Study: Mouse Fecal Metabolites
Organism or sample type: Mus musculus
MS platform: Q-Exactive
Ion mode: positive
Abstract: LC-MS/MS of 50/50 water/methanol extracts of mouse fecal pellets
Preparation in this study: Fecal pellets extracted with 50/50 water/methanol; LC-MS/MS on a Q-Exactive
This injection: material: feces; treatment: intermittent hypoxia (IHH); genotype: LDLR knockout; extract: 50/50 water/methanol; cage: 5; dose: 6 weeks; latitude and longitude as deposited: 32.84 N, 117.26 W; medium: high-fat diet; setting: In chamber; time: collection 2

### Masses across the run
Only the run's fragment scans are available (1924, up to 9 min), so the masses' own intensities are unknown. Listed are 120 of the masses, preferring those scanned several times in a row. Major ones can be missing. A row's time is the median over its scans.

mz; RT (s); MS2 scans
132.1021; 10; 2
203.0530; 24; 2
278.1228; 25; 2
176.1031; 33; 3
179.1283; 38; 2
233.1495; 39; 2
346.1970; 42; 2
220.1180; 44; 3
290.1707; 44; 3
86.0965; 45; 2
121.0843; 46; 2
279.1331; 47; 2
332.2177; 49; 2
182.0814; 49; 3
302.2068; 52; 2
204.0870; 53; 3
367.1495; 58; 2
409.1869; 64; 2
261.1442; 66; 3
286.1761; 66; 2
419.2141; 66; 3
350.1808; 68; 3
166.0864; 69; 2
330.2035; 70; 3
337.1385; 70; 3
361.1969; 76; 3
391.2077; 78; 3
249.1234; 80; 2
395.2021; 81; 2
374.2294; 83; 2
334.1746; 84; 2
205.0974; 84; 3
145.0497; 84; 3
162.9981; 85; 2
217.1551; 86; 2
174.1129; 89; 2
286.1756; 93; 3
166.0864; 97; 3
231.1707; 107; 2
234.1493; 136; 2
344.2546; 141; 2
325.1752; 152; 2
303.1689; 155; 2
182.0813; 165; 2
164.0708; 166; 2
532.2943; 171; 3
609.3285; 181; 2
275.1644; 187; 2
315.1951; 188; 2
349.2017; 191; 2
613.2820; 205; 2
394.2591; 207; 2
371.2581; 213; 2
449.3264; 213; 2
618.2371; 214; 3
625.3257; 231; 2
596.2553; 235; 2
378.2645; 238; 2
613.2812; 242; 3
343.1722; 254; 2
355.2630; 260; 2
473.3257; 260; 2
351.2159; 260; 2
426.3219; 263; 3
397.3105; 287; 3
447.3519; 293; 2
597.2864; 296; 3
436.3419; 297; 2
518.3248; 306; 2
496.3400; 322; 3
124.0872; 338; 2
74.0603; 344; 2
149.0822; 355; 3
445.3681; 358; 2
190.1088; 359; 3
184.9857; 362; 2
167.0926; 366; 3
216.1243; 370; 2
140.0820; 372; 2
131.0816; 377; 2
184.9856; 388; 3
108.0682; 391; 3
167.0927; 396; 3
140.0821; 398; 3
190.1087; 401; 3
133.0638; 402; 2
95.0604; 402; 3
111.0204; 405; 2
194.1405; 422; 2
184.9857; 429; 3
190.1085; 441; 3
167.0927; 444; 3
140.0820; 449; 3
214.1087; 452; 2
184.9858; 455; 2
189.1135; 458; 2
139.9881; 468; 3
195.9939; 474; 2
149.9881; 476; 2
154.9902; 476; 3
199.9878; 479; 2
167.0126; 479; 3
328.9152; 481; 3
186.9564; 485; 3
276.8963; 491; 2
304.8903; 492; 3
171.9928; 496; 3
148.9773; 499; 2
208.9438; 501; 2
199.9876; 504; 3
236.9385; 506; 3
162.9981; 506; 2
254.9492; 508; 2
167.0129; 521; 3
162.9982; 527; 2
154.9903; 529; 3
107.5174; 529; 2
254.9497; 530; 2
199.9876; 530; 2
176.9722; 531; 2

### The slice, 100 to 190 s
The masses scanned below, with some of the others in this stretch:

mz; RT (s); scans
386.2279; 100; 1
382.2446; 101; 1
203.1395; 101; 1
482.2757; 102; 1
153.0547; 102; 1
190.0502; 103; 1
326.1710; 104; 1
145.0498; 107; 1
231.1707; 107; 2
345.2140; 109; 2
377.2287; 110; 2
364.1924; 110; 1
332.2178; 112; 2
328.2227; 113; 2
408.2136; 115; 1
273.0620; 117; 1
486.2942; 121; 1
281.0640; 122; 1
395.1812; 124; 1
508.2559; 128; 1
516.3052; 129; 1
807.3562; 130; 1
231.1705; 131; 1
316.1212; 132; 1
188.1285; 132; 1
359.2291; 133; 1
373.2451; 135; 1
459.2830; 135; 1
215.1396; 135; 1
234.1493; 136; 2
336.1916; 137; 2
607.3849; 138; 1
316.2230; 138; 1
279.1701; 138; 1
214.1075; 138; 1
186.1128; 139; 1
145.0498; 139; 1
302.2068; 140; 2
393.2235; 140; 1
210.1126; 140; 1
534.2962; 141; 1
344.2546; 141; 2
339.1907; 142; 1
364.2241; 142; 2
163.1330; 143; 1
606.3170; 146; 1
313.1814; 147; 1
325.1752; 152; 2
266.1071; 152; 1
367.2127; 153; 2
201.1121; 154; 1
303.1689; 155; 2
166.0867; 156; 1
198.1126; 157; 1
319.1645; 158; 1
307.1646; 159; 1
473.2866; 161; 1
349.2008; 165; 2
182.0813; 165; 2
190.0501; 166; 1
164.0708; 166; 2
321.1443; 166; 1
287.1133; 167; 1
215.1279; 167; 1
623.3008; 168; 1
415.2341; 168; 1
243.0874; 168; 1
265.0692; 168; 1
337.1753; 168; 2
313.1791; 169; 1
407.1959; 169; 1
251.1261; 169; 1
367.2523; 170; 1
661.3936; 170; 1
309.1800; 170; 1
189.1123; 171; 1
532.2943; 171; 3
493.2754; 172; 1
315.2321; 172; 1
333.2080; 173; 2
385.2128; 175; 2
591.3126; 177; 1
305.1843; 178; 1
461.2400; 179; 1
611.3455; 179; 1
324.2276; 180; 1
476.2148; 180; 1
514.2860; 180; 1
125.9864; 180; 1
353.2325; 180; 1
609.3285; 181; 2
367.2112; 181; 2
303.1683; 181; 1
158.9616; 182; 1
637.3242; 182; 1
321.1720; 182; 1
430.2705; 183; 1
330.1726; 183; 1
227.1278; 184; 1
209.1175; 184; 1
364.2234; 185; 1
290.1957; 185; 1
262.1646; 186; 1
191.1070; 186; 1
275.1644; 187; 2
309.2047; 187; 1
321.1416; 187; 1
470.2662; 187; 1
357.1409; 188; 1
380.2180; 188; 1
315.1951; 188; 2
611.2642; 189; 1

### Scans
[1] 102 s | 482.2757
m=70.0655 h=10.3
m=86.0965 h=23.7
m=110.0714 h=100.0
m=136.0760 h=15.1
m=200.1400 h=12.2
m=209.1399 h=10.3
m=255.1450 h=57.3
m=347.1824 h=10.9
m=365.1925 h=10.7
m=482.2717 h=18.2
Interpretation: Ion C21H36N7O6+, likely [M+H]+ of C21H35N7O6; structure open. Confidence 0.96. Likely class: Polypeptides.
Annotated peaks: m/z 482.2717 C21H36N7O6+ precursor | m/z 365.1925 C16H25N6O4+ | m/z 347.1824 C16H23N6O3+ | m/z 255.1450 C11H19N4O3+ | m/z 200.1400 C9H18N3O2+ | m/z 136.0760 C8H10NO+ | m/z 110.0714 C5H8N3+ | m/z 86.0965 C5H12N+ | m/z 70.0655 C4H8N+
Structure candidates for C21H35N7O6 [M+H]+, most likely first: CCC(C)C(NC(=O)C(N)CC(N)=O)C(=O)NC(Cc1cnc[nH]1)C(=O)NC(C(=O)O)C(C)C (in silico), p=0.07 | CC(C)CC(NC(=O)C(N)CC(N)=O)C(=O)NC(Cc1cnc[nH]1)C(=O)NC(C(=O)O)C(C)C (in silico), p=0.06 | other, p=0.87

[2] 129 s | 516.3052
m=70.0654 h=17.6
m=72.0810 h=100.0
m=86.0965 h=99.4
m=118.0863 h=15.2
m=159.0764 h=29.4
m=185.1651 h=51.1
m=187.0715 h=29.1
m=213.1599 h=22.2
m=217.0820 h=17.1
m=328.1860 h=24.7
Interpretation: Ion C23H42N5O8+, likely [M+H]+ of C23H41N5O8; structure open. Confidence 0.99.
Annotated peaks: m/z 328.1860 C15H26N3O5+ | m/z 217.0820 C8H13N2O5+ | m/z 213.1599 C11H21N2O2+ | m/z 187.0715 C7H11N2O4+ | m/z 185.1651 C10H21N2O+ | m/z 159.0764 C6H11N2O3+ | m/z 118.0863 C5H12NO2+ | m/z 86.0965 C5H12N+ | m/z 72.0810 C4H10N+ | m/z 70.0654 C4H8N+

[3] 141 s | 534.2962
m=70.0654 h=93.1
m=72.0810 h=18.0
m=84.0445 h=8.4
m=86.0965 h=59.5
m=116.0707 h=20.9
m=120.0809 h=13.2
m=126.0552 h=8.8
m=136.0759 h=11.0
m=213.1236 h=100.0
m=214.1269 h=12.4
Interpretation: Ion C26H40N5O7+, likely [M+H]+ of C26H39N5O7; structure open. Confidence 0.91.
Annotated peaks: m/z 213.1236 C10H17N2O3+ | m/z 136.0759 C8H10NO+ | m/z 126.0552 C6H8NO2+ | m/z 120.0809 C8H10N+ | m/z 116.0707 C5H10NO2+ | m/z 86.0965 C5H12N+ | m/z 84.0445 C4H6NO+ | m/z 72.0810 C4H10N+ | m/z 70.0654 C4H8N+

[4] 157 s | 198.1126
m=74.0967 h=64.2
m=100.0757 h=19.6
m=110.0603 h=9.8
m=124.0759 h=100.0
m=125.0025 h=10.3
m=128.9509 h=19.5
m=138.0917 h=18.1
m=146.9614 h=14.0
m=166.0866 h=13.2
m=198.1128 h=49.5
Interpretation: Ion C10H16NO3+, likely [M+H]+ of C10H15NO3; structure open. Confidence 0.74.
Annotated peaks: m/z 198.1128 C10H16NO3+ precursor | m/z 166.0866 C9H12NO2+ | m/z 138.0917 C8H12NO+ | m/z 124.0759 C7H10NO+ | m/z 110.0603 C6H8NO+ | m/z 100.0757 C5H10NO+ | m/z 74.0967 C4H12N+
Structure candidates for C10H15NO3 [M+H]+, most likely first: 2-Carbomethoxytropinone, COC(=O)C1C(=O)CC2CCC1N2C, p=0.07 | (4-ethyl-1-methyl-5-oxo-2H-pyrrol-2-yl) propanoate, CCC(=O)OC1C=C(CC)C(=O)N1C, p=0.03 | other, p=0.90

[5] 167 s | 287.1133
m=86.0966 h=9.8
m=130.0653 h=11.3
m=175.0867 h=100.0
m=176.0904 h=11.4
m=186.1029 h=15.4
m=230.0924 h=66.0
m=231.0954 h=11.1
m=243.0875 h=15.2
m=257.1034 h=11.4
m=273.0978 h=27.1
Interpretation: Ion formula probably C14H15N4O3+. Confidence 0.88.
Annotated peaks: m/z 273.0978 C13H13N4O3+ | m/z 257.1034 C13H13N4O2+ | m/z 243.0875 C12H11N4O2+ | m/z 230.0924 C12H12N3O2+ | m/z 186.1029 C11H12N3+ | m/z 175.0867 C10H11N2O+ | m/z 130.0653 C9H8N+

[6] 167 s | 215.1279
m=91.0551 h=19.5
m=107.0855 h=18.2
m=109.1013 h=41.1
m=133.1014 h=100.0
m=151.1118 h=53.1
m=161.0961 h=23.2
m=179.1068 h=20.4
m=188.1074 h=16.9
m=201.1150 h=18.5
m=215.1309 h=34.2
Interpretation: Losses from the precursor: 2 H2O to 179.1068, 3 H2O to 161.0961, CH2O2 + H2O to 151.1118. Low-mass fragments fit 109.1013 C8H13+, 107.0855 C8H11+. No confident formula. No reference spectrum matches.

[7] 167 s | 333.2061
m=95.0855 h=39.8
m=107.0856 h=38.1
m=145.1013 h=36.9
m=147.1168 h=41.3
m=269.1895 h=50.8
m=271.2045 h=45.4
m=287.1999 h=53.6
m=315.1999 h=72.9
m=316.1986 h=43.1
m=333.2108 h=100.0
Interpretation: Losses from the precursor: CH2O2 to 287.1999, CH2O2 + H2O to 269.1895. Low-mass fragments fit 147.1168 C11H15+, 145.1013 C11H13+, 107.0856 C8H11+, 95.0855 C7H11+. No confident formula. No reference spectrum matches.

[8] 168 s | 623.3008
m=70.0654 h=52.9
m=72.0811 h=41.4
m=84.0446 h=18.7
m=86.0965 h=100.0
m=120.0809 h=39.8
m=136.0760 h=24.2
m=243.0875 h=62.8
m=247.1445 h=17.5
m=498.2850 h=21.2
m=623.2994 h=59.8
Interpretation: Low-mass fragments fit 120.0809 C8H10N+, 86.0965 C5H12N+, 84.0446 C4H6NO+, 72.0811 C4H10N+, 70.0654 C4H8N+. No confident formula. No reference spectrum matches.

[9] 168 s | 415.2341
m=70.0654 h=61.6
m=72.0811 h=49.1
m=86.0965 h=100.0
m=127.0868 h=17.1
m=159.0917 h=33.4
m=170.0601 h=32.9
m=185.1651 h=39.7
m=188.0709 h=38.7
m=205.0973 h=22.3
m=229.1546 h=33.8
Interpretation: Ion C22H31N4O4+, likely [M+H]+ of C22H30N4O4; structure open. Confidence 1.00.
Annotated peaks: m/z 229.1546 C11H21N2O3+ | m/z 205.0973 C11H13N2O2+ | m/z 188.0709 C11H10NO2+ | m/z 185.1651 C10H21N2O+ | m/z 170.0601 C11H8NO+ | m/z 159.0917 C10H11N2+ | m/z 127.0868 C6H11N2O+ | m/z 86.0965 C5H12N+ | m/z 72.0811 C4H10N+ | m/z 70.0654 C4H8N+

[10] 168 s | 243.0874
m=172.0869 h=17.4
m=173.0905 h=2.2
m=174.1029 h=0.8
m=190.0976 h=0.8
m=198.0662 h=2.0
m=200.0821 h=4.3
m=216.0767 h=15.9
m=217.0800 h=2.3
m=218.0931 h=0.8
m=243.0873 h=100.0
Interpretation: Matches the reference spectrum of lumichrome. Formula C12H10N4O2, ion [M+H]+, structure Cc1cc2nc3nc(O)nc(O)c3nc2cc1C. Compound class: Organoheterocyclic compounds / Pteridines and derivatives.
Annotated peaks: m/z 243.0873 C12H11N4O2+ precursor | m/z 216.0767 C11H10N3O2+ | m/z 200.0821 C11H10N3O+ | m/z 198.0662 C11H8N3O+ | m/z 172.0869 C10H10N3+

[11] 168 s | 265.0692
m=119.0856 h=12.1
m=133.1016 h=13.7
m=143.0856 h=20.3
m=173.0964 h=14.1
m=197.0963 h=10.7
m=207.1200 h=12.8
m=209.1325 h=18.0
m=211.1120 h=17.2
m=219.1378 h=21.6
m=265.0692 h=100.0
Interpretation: Comes out with scan 10, and the two masses fit one molecule, C12H10N4O2, as [M+H]+ there and [M+Na]+ here. So this ion is probably C12H10N4NaO2+.

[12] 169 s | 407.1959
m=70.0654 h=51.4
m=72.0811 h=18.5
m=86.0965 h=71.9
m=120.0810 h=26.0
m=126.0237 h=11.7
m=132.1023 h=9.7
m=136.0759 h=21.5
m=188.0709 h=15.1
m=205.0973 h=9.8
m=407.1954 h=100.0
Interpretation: Ion formula probably C22H28N2NaO4+. Another ion of the same compound would help confirm this. Confidence 0.87.
Annotated peaks: m/z 407.1954 C22H28N2NaO4+ precursor | m/z 205.0973 C11H13N2O2+ | m/z 188.0709 C11H10NO2+ | m/z 136.0759 C8H10NO+ | m/z 132.1023 C6H14NO2+ | m/z 120.0810 C8H10N+ | m/z 86.0965 C5H12N+ | m/z 72.0811 C4H10N+ | m/z 70.0654 C4H8N+

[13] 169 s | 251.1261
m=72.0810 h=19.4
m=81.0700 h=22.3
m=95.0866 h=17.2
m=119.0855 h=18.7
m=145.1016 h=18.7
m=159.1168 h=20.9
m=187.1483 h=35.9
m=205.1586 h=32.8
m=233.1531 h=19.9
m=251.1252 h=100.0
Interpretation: Low-mass fragments fit 159.1168 C12H15+, 119.0855 C9H11+, 95.0866 C7H11+, 81.0700 C6H9+, 72.0810 C4H10N+. No confident formula. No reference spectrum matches.

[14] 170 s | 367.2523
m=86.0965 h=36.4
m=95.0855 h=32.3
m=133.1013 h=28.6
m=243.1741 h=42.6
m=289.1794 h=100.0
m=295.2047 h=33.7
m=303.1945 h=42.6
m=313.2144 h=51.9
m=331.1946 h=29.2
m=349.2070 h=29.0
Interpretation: Low-mass fragments fit 133.1013 C10H13+, 95.0855 C7H11+, 86.0965 C5H12N+. No confident formula. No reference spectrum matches.

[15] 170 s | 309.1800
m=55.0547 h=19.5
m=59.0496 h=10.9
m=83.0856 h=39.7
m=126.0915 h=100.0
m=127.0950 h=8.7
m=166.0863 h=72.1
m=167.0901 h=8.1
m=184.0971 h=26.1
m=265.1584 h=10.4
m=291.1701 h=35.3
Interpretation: Ion formula probably C19H26NaO2+. Another ion of the same compound would help confirm this. Much of the strong signal is not assigned to this ion.

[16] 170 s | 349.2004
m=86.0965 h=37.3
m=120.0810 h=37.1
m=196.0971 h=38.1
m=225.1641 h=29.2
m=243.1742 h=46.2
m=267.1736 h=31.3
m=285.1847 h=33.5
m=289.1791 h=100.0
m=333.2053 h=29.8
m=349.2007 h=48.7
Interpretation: Losses from the precursor: C2H4O2 to 289.1791, CH2O2 + H2O to 285.1847. Low-mass fragments fit 120.0810 C8H10N+, 86.0965 C5H12N+. No confident formula. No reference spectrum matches.

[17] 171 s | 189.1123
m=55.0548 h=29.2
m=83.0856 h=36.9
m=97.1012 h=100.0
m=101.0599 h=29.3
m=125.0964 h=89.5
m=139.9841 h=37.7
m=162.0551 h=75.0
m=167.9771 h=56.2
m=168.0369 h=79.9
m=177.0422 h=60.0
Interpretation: Ion C9H17O4+, likely [M+H]+ of C9H16O4; structure open. Much of the strong signal is not assigned to this ion.

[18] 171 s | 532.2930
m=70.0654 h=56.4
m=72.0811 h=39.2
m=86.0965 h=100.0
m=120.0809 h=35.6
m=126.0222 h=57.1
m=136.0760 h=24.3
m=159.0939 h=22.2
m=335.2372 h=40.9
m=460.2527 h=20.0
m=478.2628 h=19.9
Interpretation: Ion C26H46NO8S+, likely [M+H]+ of C26H45NO8S; structure open. Confidence 0.88. Likely class: Steroids and steroid derivatives. This scan alone may not settle the call.
Annotated peaks: m/z 478.2628 C26H40NO5S+ | m/z 460.2527 C26H38NO4S+ | m/z 335.2372 C24H31O+ | m/z 136.0760 C8H10NO+ | m/z 126.0222 C2H8NO3S+ | m/z 120.0809 C8H10N+ | m/z 86.0965 C5H12N+ | m/z 72.0811 C4H10N+ | m/z 70.0654 C4H8N+
Structure candidates for C26H45NO8S [M+H]+, most likely first: CC(CCC(=O)NCCS(=O)(=O)O)C1CCC2(O)C3C(O)CC4CC(O)CC(O)C4(C)C3CCC12C, p=0.04 | CC(CCC(=O)NCCS(=O)(=O)O)C1CCC2C3C(O)C(O)C4CC(O)CCC4(C)C3CC(O)C12C (in silico), p=0.03 | CC(CCC(=O)NCCS(=O)(=O)O)C1C(O)CC2C3C(O)C(O)C4CC(O)CCC4(C)C3CCC21C (in silico), p=0.03 | other, p=0.90

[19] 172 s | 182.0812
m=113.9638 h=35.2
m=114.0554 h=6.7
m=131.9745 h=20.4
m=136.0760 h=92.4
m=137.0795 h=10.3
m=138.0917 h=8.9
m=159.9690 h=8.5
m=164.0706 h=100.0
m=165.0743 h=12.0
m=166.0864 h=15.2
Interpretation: Ion C9H12NO3+, likely [M+H]+ of C9H11NO3; structure open. Confidence 0.89.
Annotated peaks: m/z 164.0706 C9H10NO2+ | m/z 138.0917 C8H12NO+ | m/z 136.0760 C8H10NO+ | m/z 114.0554 C5H8NO2+

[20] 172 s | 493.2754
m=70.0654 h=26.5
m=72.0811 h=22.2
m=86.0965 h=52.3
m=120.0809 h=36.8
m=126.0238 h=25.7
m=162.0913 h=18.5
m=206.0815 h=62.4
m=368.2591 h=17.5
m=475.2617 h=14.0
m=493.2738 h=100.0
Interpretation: Low-mass fragments fit 120.0809 C8H10N+, 86.0965 C5H12N+, 72.0811 C4H10N+, 70.0654 C4H8N+. Formula candidates: C26H41N2O5S+ 0.14. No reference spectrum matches.

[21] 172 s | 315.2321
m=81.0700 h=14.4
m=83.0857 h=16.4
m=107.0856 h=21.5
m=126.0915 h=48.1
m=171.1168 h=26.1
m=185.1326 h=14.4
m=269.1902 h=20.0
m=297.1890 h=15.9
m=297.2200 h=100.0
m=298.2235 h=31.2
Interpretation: Losses from the precursor: C2H6O to 269.1902. Low-mass fragments fit 171.1168 C13H15+, 107.0856 C8H11+, 83.0857 C6H11+, 81.0700 C6H9+. No confident formula. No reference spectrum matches.

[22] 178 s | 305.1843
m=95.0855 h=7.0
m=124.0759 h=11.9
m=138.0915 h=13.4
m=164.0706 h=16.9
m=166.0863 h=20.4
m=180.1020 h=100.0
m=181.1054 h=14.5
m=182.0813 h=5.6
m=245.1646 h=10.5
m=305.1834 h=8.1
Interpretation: The ion is C17H25N2O3+. Confidence 0.98.
Annotated peaks: m/z 305.1834 C17H25N2O3+ precursor | m/z 245.1646 C15H21N2O+ | m/z 182.0813 C9H12NO3+ | m/z 180.1020 C10H14NO2+ | m/z 166.0863 C9H12NO2+ | m/z 164.0706 C9H10NO2+ | m/z 138.0915 C8H12NO+ | m/z 124.0759 C7H10NO+ | m/z 95.0855 C7H11+

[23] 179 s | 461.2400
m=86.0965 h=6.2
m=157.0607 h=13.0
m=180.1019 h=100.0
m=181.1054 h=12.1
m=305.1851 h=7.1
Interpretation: Low-mass fragments fit 157.0607 C6H9N2O3+, 86.0965 C5H12N+. Formula candidates: C23H33N4O6+ 0.12. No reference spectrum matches.

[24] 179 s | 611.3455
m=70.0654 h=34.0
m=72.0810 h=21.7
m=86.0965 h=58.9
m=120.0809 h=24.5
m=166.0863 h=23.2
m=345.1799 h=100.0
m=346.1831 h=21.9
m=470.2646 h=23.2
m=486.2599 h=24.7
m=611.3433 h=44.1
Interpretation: Ion C33H47N4O7+, likely [M+H]+ of C33H46N4O7; structure open. Confidence 0.74.
Annotated peaks: m/z 611.3433 C33H47N4O7+ precursor | m/z 486.2599 C26H36N3O6+ | m/z 470.2646 C26H36N3O5+ | m/z 345.1799 C19H25N2O4+ | m/z 166.0863 C9H12NO2+ | m/z 120.0809 C8H10N+ | m/z 86.0965 C5H12N+ | m/z 72.0810 C4H10N+ | m/z 70.0654 C4H8N+

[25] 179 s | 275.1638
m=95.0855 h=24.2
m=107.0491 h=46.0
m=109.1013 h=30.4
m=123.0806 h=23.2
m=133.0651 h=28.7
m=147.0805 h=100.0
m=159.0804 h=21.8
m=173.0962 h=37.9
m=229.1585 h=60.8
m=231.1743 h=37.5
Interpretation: Losses from the precursor: CO2 to 231.1743, CH2O2 to 229.1585. Low-mass fragments fit 109.1013 C8H13+, 95.0855 C7H11+. No confident formula. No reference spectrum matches.

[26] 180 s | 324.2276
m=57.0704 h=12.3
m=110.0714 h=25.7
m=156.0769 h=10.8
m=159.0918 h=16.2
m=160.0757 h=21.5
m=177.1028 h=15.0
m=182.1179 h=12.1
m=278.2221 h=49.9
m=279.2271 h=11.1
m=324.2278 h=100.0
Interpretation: Ion C17H30N3O3+, likely [M+H]+ of C17H29N3O3; structure open. Confidence 0.98. Likely class: Carboxylic acids and derivatives.
Annotated peaks: m/z 324.2278 C17H30N3O3+ precursor | m/z 278.2221 C16H28N3O+ | m/z 182.1179 C10H16NO2+ | m/z 177.1028 C10H13N2O+ | m/z 160.0757 C10H10NO+ | m/z 159.0918 C10H11N2+ | m/z 156.0769 C6H10N3O2+ | m/z 110.0714 C5H8N3+ | m/z 57.0704 C4H9+
Structure candidates for C17H29N3O3 [M+H]+, most likely first: His-C11:0, CCCCCCCCCCC(=O)NC(Cc1ncc[nH]1)C(=O)O, p=0.15 | 3-(1H-imidazol-5-yl)-2-(undecanoylamino)propanoic acid, CCCCCCCCCCC(=O)NC(Cc1cnc[nH]1)C(=O)O (in silico), p=0.03 | other, p=0.82

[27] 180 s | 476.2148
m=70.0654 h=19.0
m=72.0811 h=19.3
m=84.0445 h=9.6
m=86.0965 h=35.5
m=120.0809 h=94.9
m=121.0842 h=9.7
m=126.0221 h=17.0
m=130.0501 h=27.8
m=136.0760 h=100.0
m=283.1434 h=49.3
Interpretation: Ion C27H30N3O5+, likely [M+H]+ of C27H29N3O5; structure open. Confidence 0.94.
Annotated peaks: m/z 283.1434 C17H19N2O2+ | m/z 136.0760 C8H10NO+ | m/z 130.0501 C5H8NO3+ | m/z 120.0809 C8H10N+ | m/z 86.0965 C5H12N+ | m/z 84.0445 C4H6NO+ | m/z 72.0811 C4H10N+ | m/z 70.0654 C4H8N+
Structure candidates for C27H29N3O5 [M+H]+, most likely first: Phe-Tyr-Phe, NC(Cc1ccccc1)C(=O)NC(Cc1ccc(O)cc1)C(=O)NC(Cc1ccccc1)C(=O)O, p=0.49 | Tyr-Phe-Phe, NC(Cc1ccc(O)cc1)C(=O)NC(Cc1ccccc1)C(=O)NC(Cc1ccccc1)C(=O)O, p=0.13 | Phe-Phe-Tyr, NC(Cc1ccccc1)C(=O)NC(Cc1ccccc1)C(=O)NC(Cc1ccc(O)cc1)C(=O)O, p=0.11 | other, p=0.27

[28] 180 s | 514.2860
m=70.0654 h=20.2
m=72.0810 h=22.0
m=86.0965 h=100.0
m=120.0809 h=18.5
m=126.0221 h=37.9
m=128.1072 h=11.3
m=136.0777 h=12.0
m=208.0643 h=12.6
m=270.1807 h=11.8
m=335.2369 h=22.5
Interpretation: Ion formula probably C26H44NO7S+. Confidence 0.78. Likely class: Steroids and steroid derivatives. This scan alone may not settle the call.
Annotated peaks: m/z 335.2369 C24H31O+ | m/z 208.0643 C7H14NO4S+ | m/z 128.1072 C7H14NO+ | m/z 126.0221 C2H8NO3S+ | m/z 120.0809 C8H10N+ | m/z 86.0965 C5H12N+ | m/z 72.0810 C4H10N+ | m/z 70.0654 C4H8N+
Structure candidates for C26H43NO7S [M+H]+, most likely first: 7-oxo-taurodeoxycholate, CC(CCC(=O)NCCS(=O)(=O)O)C1CCC2C3C(=O)CC4CC(O)CCC4(C)C3CC(O)C12C, p=0.15 | other, p=0.85

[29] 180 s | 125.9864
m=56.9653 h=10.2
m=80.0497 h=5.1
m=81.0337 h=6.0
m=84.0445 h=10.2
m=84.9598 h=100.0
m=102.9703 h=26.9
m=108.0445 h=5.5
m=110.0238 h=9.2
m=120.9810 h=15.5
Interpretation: Reads as calcium adduct ion (CaC3H4NO2+). Confidence 0.65.

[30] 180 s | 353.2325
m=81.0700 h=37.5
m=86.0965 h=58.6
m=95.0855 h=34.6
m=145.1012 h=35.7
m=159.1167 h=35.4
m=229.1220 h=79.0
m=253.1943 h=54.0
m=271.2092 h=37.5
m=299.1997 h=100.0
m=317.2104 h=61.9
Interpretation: Losses from the precursor: 2 H2O to 317.2104, 3 H2O to 299.1997. Low-mass fragments fit 159.1167 C12H15+, 145.1012 C11H13+, 95.0855 C7H11+, 86.0965 C5H12N+, 81.0700 C6H9+. No confident formula. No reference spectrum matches.

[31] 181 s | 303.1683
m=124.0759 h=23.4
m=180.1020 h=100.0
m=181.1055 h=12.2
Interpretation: Ion formula probably C17H23N2O3+. Confidence 0.53.
Annotated peaks: m/z 180.1020 C10H14NO2+ | m/z 124.0759 C7H10NO+

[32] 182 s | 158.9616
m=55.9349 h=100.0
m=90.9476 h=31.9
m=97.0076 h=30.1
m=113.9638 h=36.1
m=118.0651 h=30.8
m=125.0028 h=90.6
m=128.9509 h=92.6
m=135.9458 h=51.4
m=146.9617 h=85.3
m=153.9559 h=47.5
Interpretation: Likely salt cluster ion. Confidence 0.80.

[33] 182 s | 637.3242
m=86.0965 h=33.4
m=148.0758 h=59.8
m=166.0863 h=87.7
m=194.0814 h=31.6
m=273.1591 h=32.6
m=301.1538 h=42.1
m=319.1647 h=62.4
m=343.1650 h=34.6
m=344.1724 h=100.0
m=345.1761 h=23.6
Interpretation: Ion formula probably C34H45N4O8+. Another ion of the same compound would help confirm this. Confidence 0.78.
Annotated peaks: m/z 344.1724 C16H26NO7+ | m/z 343.1650 C19H23N2O4+ | m/z 319.1647 C17H23N2O4+ | m/z 301.1538 C17H21N2O3+ | m/z 273.1591 C16H21N2O2+ | m/z 194.0814 C10H12NO3+ | m/z 166.0863 C9H12NO2+ | m/z 148.0758 C9H10NO+ | m/z 86.0965 C5H12N+

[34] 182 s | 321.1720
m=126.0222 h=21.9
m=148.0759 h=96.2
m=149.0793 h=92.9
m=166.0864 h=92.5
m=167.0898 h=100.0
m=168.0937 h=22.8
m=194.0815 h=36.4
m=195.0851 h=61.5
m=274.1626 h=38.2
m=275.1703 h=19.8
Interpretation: Ion formula probably C17H23N2O4+. What was isolated is the M+2 isotope of that ion.

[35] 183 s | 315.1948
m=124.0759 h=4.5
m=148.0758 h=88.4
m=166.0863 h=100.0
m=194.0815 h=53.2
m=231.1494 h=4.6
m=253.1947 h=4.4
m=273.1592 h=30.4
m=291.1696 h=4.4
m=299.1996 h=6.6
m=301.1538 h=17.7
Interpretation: The ion is C20H27O3+. This scan alone may not settle the call. Much of the strong signal is not assigned to this ion.

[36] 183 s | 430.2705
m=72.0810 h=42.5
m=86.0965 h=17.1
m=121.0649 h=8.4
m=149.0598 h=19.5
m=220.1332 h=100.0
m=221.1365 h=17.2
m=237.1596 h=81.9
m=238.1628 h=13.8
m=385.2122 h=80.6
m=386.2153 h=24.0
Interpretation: Losses from the precursor: C2H7N to 385.2122. Low-mass fragments fit 86.0965 C5H12N+, 72.0810 C4H10N+. Formula candidates: C24H36N3O4+ 0.14. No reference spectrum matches.

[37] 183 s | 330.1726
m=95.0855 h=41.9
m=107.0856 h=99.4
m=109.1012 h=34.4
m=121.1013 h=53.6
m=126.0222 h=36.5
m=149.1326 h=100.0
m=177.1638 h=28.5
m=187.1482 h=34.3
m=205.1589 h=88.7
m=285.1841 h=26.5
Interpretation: Ion formula probably C16H28NO4S+. This scan alone may not settle the call. Confidence 0.77.
Annotated peaks: m/z 205.1589 C14H21O+ | m/z 187.1482 C14H19+ | m/z 177.1638 C13H21+ | m/z 149.1326 C11H17+ | m/z 126.0222 C2H8NO3S+ | m/z 121.1013 C9H13+ | m/z 109.1012 C8H13+ | m/z 107.0856 C8H11+ | m/z 95.0855 C7H11+

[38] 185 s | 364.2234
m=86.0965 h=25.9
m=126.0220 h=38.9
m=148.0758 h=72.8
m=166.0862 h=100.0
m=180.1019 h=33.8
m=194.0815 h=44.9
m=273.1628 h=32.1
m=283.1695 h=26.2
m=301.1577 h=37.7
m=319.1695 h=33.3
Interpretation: Reads as calcium adduct ion (CaC16H38NO3S+). Confidence 0.51.

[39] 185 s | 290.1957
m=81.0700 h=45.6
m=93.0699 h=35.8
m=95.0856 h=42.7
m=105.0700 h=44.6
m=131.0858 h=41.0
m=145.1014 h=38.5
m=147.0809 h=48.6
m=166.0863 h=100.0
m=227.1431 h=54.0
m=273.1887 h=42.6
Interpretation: Ion formula probably C14H28NO5+. This scan alone may not settle the call. Confidence 0.88.
Annotated peaks: m/z 147.0809 C10H11O+ | m/z 145.1014 C11H13+ | m/z 131.0858 C10H11+ | m/z 105.0700 C8H9+ | m/z 95.0856 C7H11+ | m/z 93.0699 C7H9+ | m/z 81.0700 C6H9+

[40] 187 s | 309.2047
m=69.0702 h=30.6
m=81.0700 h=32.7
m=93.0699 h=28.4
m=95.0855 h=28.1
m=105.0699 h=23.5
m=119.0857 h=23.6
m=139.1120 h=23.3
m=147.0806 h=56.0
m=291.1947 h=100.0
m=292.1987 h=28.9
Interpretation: Losses from the precursor: H2O to 291.1947. Low-mass fragments fit 119.0857 C9H11+, 105.0699 C8H9+, 95.0855 C7H11+, 93.0699 C7H9+, 81.0700 C6H9+, 69.0702 C5H9+. No confident formula. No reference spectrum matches.

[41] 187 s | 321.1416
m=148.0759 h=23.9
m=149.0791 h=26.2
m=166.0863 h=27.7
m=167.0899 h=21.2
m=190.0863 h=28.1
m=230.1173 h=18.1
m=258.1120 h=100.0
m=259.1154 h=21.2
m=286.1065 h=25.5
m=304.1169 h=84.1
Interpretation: Formula candidates: C14H22N2NaO5+ 0.19. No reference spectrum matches.

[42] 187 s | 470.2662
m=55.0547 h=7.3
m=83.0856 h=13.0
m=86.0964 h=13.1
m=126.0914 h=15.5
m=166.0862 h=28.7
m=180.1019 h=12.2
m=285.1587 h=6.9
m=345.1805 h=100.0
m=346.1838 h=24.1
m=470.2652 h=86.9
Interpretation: Low-mass fragments fit 86.0964 C5H12N+, 83.0856 C6H11+, 55.0547 C4H7+. No confident formula. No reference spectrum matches.

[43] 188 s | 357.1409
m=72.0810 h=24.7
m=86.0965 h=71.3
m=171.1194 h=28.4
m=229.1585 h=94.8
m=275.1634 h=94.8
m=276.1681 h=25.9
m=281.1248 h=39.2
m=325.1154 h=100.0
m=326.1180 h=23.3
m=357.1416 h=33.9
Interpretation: Ion C17H22N2NaO5+, likely [M+Na]+ of C17H22N2O5; structure open. Another ion of the same compound would help confirm this. Confidence 0.91.
Annotated peaks: m/z 357.1416 C17H22N2NaO5+ precursor | m/z 325.1154 C16H18N2NaO4+ | m/z 281.1248 C15H18N2NaO2+ | m/z 229.1585 C16H21O+ | m/z 86.0965 C5H12N+ | m/z 72.0810 C4H10N+

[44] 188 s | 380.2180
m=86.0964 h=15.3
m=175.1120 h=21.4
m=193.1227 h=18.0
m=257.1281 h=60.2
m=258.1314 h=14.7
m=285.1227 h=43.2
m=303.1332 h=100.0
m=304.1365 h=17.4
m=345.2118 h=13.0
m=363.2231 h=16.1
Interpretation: Low-mass fragments fit 86.0964 C5H12N+. No confident formula. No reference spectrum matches.

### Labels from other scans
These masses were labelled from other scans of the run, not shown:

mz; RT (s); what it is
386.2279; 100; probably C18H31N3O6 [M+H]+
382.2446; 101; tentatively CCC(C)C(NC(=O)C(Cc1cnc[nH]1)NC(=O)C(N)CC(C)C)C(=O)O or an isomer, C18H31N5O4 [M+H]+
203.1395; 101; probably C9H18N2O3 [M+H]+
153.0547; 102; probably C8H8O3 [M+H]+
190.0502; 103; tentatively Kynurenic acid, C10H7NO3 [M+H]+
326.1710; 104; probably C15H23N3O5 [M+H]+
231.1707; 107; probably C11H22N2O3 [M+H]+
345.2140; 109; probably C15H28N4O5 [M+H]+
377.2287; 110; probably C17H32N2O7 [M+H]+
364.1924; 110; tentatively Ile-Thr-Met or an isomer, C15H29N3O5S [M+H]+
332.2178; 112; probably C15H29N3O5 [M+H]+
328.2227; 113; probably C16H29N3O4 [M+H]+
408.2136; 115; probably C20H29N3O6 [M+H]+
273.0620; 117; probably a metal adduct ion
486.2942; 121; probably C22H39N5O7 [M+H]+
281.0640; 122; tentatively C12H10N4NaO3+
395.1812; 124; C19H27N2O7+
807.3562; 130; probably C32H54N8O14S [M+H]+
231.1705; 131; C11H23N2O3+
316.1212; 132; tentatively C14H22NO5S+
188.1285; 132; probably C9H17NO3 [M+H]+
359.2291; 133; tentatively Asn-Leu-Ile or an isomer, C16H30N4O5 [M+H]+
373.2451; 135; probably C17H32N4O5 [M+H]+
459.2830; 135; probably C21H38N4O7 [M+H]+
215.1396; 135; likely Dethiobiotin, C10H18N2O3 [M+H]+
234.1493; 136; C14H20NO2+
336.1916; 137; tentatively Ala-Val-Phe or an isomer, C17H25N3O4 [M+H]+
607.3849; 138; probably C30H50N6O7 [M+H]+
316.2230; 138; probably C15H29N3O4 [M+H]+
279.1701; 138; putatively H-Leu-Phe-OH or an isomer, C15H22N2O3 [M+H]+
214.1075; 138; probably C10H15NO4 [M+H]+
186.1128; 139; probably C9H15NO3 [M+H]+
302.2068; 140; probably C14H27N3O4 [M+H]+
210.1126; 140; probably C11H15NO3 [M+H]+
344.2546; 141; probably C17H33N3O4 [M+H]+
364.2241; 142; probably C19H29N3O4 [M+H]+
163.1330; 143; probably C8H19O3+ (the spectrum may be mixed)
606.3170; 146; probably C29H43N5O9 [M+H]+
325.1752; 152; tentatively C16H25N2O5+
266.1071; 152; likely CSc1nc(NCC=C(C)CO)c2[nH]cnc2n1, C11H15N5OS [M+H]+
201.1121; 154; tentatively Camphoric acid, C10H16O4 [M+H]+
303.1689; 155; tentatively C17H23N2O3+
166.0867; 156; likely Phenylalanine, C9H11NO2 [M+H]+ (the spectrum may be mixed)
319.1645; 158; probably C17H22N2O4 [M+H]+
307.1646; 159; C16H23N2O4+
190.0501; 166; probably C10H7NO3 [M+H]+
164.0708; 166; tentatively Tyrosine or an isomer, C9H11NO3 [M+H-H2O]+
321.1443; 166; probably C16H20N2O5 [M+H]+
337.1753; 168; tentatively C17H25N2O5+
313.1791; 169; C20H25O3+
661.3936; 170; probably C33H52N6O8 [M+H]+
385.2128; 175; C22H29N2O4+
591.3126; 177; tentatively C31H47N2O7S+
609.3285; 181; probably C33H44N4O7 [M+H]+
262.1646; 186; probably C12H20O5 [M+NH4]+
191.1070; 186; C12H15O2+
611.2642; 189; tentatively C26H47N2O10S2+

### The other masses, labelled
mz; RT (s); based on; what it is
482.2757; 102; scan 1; probably C21H35N7O6 [M+H]+
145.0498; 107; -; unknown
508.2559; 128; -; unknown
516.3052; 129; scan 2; probably C23H41N5O8 [M+H]+
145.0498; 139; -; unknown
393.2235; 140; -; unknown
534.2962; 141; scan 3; probably C26H39N5O7 [M+H]+
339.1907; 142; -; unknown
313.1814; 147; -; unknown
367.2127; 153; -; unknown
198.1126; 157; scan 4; probably C10H15NO3 [M+H]+
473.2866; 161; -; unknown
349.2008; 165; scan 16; unknown
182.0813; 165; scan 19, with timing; probably [M+H]+ of the molecule that gives 164.0708 (tentatively Tyrosine or an isomer)
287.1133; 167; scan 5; tentatively C14H15N4O3+
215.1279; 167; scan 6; unknown
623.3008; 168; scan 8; unknown
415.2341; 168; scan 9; probably C22H30N4O4 [M+H]+
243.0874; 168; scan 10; putatively lumichrome, C12H10N4O2 [M+H]+
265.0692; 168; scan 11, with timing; probably [M+Na]+ of the molecule that gives 243.0874 (putatively lumichrome)
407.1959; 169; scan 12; tentatively C22H28N2NaO4+
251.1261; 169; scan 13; unknown
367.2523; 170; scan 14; unknown
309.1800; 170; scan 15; tentatively C19H26NaO2+ (the spectrum may be mixed)
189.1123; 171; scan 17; probably C9H16O4 [M+H]+ (the spectrum may be mixed)
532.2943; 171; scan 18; probably C26H45NO8S [M+H]+
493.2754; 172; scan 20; unknown
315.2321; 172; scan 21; unknown
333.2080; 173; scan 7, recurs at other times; unknown (perhaps background, or a peak's tail)
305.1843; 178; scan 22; C17H25N2O3+
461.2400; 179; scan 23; unknown
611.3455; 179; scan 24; probably C33H46N4O7 [M+H]+
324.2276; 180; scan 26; probably C17H29N3O3 [M+H]+
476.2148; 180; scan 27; probably C27H29N3O5 [M+H]+
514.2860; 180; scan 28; tentatively C26H44NO7S+
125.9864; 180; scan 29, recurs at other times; probably a calcium adduct ion (perhaps background, or a peak's tail)
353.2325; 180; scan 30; unknown
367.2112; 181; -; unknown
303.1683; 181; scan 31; tentatively C17H23N2O3+
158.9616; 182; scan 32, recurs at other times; probably a salt cluster ion (perhaps background, or a peak's tail)
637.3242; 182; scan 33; tentatively C34H45N4O8+
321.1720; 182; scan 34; perhaps an isotope peak of C17H23N2O4+
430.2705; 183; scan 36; unknown
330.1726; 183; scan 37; tentatively C16H28NO4S+
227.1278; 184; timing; probably [M+H-H2O]+ of the molecule that gives 262.1646 (C12H20O5)
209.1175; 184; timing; probably [M+H-2H2O]+ of the molecule that gives 262.1646 (C12H20O5)
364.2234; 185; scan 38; probably a calcium adduct ion
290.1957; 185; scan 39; tentatively C14H28NO5+
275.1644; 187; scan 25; unknown
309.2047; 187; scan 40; unknown
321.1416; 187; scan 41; unknown
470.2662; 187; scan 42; unknown
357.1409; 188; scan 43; probably C17H22N2O5 [M+Na]+
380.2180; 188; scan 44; unknown
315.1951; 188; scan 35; probably C20H27O3+ (the spectrum may be mixed)

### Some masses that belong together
- At 166 s, 2 masses probably come from one molecule, tentatively Tyrosine or an isomer (C9H11NO3): 164.0708 [M+H-H2O]+ and 182.0813 [M+H]+.
- At 168 s, 2 masses probably come from one molecule, putatively lumichrome (C12H10N4O2): 243.0874 [M+H]+ and 265.0692 [M+Na]+.
- At 186 s, 3 masses probably come from one molecule, C12H20O5: 262.1646 [M+NH4]+, 227.1278 [M+H-H2O]+ and 209.1175 [M+H-2H2O]+.